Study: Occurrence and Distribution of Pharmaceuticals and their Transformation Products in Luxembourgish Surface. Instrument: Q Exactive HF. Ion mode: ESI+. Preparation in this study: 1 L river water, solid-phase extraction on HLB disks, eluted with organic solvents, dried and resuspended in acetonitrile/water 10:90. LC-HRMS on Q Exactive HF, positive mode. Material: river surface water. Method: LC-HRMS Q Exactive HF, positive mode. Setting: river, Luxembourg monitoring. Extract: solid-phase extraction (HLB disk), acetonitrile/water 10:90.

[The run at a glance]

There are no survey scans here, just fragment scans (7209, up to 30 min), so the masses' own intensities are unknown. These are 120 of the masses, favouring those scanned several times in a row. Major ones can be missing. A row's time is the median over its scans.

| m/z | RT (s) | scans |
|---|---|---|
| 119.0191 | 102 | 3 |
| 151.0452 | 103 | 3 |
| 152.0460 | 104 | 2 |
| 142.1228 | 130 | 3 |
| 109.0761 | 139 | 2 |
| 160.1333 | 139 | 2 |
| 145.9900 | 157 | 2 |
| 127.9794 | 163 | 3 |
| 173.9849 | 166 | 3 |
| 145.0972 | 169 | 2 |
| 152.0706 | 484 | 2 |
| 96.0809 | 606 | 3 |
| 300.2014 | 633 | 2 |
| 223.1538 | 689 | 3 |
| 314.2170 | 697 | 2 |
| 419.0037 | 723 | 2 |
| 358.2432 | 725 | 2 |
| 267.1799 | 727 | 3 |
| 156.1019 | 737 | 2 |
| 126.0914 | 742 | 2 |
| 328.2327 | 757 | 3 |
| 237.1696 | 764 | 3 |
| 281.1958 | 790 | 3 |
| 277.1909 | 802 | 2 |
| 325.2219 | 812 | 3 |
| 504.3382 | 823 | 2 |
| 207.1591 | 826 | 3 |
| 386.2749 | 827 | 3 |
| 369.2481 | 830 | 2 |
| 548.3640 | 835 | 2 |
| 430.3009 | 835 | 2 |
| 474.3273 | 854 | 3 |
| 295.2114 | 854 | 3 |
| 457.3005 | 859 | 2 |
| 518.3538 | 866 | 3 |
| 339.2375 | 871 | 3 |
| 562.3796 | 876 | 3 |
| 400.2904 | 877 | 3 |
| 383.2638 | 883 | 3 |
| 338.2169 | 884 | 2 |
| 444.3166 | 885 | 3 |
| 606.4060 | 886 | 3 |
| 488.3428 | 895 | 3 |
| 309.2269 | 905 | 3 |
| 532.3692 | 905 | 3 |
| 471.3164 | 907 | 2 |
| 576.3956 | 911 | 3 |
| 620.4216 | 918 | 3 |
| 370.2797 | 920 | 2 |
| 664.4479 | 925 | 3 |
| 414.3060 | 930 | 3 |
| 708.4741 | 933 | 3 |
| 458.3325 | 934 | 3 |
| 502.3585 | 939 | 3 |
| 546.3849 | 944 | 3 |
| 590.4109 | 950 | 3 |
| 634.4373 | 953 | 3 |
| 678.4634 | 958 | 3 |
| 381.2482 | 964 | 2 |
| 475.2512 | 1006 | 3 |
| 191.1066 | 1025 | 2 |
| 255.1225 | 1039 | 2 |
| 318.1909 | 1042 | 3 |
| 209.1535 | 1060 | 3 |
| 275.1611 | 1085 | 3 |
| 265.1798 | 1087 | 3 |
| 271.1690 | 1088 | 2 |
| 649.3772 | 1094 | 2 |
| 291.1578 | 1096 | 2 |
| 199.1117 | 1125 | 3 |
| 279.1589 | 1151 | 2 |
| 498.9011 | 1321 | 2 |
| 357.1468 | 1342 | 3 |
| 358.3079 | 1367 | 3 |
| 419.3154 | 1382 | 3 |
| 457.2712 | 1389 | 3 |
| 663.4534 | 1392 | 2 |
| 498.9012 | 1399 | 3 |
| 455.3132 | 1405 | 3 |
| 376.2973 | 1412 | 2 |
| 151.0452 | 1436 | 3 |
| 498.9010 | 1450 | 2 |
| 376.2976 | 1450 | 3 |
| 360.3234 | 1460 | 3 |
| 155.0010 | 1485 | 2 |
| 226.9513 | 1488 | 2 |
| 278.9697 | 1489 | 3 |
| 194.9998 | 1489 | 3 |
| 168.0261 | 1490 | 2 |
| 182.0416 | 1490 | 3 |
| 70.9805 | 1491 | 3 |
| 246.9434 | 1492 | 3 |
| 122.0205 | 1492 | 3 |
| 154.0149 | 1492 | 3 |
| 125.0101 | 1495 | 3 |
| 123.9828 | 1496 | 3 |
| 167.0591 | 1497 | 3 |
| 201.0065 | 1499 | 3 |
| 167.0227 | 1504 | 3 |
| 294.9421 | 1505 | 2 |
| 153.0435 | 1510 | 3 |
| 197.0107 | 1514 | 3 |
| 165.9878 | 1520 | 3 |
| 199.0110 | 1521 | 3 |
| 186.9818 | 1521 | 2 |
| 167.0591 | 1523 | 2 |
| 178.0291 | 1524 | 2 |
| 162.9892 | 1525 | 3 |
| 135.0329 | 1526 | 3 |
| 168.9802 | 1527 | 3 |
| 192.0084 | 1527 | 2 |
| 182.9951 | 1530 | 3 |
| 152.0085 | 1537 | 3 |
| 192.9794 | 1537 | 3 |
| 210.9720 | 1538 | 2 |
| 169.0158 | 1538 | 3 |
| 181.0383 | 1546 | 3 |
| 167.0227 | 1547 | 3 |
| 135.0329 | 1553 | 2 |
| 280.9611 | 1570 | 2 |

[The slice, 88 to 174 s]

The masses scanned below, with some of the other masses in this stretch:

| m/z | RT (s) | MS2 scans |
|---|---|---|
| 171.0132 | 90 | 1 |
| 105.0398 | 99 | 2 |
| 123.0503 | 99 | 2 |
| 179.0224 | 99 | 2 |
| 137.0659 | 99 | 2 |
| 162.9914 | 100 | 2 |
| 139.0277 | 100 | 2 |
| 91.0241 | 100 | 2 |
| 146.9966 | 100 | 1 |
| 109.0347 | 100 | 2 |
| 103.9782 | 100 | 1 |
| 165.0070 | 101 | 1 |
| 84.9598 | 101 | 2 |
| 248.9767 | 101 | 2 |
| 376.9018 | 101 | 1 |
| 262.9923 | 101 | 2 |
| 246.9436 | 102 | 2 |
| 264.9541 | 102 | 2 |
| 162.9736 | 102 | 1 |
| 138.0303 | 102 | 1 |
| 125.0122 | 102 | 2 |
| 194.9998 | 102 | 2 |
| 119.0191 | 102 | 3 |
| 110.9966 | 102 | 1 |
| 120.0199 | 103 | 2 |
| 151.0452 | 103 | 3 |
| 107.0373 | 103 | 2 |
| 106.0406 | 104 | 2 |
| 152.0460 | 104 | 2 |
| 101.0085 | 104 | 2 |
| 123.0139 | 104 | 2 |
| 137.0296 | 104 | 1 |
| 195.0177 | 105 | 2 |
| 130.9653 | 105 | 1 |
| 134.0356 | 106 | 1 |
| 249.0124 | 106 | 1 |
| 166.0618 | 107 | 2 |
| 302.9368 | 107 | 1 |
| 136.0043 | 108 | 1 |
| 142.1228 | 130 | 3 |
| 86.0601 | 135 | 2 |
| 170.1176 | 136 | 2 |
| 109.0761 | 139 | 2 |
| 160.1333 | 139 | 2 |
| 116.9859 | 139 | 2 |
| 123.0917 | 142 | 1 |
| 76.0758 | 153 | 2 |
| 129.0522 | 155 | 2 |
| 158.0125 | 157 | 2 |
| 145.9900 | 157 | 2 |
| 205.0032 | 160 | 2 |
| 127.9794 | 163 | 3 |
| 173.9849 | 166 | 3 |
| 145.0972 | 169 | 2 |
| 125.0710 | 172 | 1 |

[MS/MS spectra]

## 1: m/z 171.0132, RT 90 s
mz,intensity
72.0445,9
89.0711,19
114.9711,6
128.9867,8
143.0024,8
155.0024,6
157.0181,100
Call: No confident formula. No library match.

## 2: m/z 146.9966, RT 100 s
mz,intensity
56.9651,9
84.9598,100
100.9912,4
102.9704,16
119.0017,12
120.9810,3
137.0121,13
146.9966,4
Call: Probably not a sample metabolite as such: calcium adduct ion, CaC3H7O4+.

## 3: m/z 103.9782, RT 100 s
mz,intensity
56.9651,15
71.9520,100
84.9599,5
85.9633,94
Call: Likely inorganic or metal-containing ion.

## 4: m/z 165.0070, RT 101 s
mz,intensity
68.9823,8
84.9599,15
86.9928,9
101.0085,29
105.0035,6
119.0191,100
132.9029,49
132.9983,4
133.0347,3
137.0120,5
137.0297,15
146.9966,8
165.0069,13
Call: Probably not a sample metabolite as such: magnesium adduct ion, MgC3H9O4S+.

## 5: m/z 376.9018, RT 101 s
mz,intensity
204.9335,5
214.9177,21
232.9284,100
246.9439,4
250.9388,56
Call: Likely inorganic or metal-containing ion.

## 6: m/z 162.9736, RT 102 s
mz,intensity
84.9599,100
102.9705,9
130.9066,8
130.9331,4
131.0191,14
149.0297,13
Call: Likely inorganic or metal-containing ion.

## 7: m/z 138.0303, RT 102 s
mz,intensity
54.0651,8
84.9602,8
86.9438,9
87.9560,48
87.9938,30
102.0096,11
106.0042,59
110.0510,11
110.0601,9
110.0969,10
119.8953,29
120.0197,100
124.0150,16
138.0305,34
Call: Best ion formula, uncertain: C5H4N3O2+. May be an in-source fragment.
Peaks:
- 106.0042 C4N3O+ (loss of CH4O)
- 124.0150 C4H2N3O2+ (loss of CH2)
- 138.0305 precursor

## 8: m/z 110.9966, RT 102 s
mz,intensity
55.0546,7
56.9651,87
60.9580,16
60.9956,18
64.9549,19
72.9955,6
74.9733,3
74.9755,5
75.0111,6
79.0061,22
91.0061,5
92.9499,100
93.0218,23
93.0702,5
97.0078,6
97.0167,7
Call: Probably not a sample metabolite as such: calcium adduct ion, CaCH6NONa+.

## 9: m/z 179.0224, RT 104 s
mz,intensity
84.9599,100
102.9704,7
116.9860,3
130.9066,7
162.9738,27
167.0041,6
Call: Likely inorganic or metal-containing ion.

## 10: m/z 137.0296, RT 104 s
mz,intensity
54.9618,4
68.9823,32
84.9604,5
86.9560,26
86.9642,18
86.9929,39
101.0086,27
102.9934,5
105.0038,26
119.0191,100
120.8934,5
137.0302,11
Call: Probably not a sample metabolite as such: magnesium adduct ion, MgC2H9O5+. A better scan would help confirm this.

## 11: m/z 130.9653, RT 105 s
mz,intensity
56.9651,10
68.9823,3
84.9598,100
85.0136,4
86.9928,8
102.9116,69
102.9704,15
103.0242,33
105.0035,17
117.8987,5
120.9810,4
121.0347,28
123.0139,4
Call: Probably not a sample metabolite as such: magnesium adduct ion, MgC2H3O3S+.

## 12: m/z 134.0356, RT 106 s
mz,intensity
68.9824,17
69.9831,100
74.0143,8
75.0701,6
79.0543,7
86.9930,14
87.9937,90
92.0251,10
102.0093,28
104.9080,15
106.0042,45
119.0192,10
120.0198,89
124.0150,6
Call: Best ion formula, uncertain: C6H4N3O+. This ion alone may not settle the call.

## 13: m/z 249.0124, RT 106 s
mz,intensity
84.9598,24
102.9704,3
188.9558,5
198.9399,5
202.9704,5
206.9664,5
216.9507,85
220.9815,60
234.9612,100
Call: Likely inorganic or metal-containing ion.

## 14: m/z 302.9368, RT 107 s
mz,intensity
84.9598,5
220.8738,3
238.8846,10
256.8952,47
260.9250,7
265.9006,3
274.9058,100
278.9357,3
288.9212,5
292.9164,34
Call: Likely inorganic or metal-containing ion.

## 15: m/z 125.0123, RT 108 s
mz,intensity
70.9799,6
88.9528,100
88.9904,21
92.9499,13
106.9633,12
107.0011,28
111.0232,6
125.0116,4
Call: Precursor loses H2O to 107.0011, 2 H2O to 88.9904. No confident formula. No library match.

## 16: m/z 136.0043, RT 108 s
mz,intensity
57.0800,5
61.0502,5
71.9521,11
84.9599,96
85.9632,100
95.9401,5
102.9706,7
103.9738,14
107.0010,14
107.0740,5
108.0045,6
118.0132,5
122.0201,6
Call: Likely inorganic or metal-containing ion.

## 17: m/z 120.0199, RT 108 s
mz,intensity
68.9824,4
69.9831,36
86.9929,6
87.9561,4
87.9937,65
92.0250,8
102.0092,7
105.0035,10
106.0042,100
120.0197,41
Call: Best ion formula, uncertain: C5H2N3O+. May be an in-source fragment.

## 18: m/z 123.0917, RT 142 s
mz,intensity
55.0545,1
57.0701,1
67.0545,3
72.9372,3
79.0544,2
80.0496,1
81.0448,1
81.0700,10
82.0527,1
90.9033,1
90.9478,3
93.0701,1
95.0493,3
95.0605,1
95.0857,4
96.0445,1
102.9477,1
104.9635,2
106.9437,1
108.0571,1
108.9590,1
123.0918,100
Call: The ion is C7H11N2+.
Peaks:
- 55.0545 C4H7+ (loss of C3H4N2)
- 57.0701 C4H9+ (loss of C3H2N2)
- 67.0545 C5H7+ (loss of C2H4N2)
- 79.0544 C6H7+ (loss of CH4N2)
- 80.0496 C5H6N+ (loss of C2H5N)
- 81.0448 C4H5N2+ (loss of C3H6)
- 81.0700 C6H9+ (loss of CH2N2)
- 95.0605 C5H7N2+ (loss of C2H4)
- 123.0918 precursor

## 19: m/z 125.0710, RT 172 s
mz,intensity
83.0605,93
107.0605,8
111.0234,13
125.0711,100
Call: Ion C6H9N2O+, likely [M+H]+ of C6H8N2O; structure open.
Chance of each structure for C6H8N2O [M+H]+:
- 1-(1-methylimidazol-2-yl)ethanone, CC(=O)c1nccn1C (6%)
- 1-(1,4-dihydropyrazin-2-yl)ethanone, CC(=O)C1=CNC=CN1 (3%)
- 1-(4-methyl-4H-pyrazol-3-yl)ethanone, CC(=O)C1=NN=CC1C (3%)
- other (88%)
Peaks:
- 83.0605 C4H7N2+ (loss of C2H2O)
- 107.0605 C6H7N2+ (loss of H2O)
- 125.0711 precursor

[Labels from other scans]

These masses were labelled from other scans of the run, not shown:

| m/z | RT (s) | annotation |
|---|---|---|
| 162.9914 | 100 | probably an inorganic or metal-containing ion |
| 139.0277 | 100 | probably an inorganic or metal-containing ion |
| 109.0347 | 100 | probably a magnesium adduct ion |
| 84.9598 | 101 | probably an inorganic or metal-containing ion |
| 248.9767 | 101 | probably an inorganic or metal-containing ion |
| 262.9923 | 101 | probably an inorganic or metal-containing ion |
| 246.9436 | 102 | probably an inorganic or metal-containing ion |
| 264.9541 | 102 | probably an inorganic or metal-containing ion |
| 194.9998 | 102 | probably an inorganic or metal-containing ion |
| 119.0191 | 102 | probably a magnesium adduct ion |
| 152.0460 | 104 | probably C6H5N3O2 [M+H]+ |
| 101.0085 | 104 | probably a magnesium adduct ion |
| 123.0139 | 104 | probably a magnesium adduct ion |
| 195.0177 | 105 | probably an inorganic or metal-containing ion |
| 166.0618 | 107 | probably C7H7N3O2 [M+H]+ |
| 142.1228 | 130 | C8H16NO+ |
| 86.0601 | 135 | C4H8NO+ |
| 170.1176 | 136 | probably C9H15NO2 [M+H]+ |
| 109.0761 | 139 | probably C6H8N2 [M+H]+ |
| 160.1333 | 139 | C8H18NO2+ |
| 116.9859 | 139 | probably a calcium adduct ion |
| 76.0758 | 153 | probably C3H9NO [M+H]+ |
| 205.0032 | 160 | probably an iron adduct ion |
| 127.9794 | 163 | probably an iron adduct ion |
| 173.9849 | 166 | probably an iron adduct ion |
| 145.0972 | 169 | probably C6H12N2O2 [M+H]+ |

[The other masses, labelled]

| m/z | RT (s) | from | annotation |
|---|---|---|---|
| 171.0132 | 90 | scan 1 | no label |
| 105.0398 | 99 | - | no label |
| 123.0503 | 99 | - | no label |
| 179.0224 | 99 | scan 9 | probably an inorganic or metal-containing ion |
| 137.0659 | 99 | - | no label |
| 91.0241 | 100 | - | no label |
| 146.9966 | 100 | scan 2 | probably a calcium adduct ion |
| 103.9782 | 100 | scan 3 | probably an inorganic or metal-containing ion |
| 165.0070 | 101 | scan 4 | probably a magnesium adduct ion |
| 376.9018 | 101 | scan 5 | probably an inorganic or metal-containing ion |
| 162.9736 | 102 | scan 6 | probably an inorganic or metal-containing ion |
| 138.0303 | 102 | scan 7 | tentatively C5H4N3O2+ |
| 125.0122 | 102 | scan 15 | no label |
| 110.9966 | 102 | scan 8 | probably a calcium adduct ion |
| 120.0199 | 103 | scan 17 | tentatively C5H2N3O+ |
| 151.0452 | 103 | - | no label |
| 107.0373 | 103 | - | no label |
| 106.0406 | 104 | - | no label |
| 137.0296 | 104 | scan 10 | probably a magnesium adduct ion |
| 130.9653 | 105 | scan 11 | probably a magnesium adduct ion |
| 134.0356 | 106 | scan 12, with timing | probably [M+H-H2O]+ of the molecule that gives 152.0460 (C6H5N3O2) |
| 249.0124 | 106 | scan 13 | probably an inorganic or metal-containing ion |
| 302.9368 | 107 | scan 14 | probably an inorganic or metal-containing ion |
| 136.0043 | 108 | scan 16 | probably an inorganic or metal-containing ion |
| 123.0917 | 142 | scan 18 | C7H11N2+ |
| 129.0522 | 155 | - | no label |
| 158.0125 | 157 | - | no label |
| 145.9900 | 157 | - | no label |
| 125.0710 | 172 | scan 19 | probably C6H8N2O [M+H]+ |

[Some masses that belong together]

- At 104 s, 2 masses probably come from one molecule, C6H5N3O2: 152.0460 [M+H]+ and 134.0356 [M+H-H2O]+.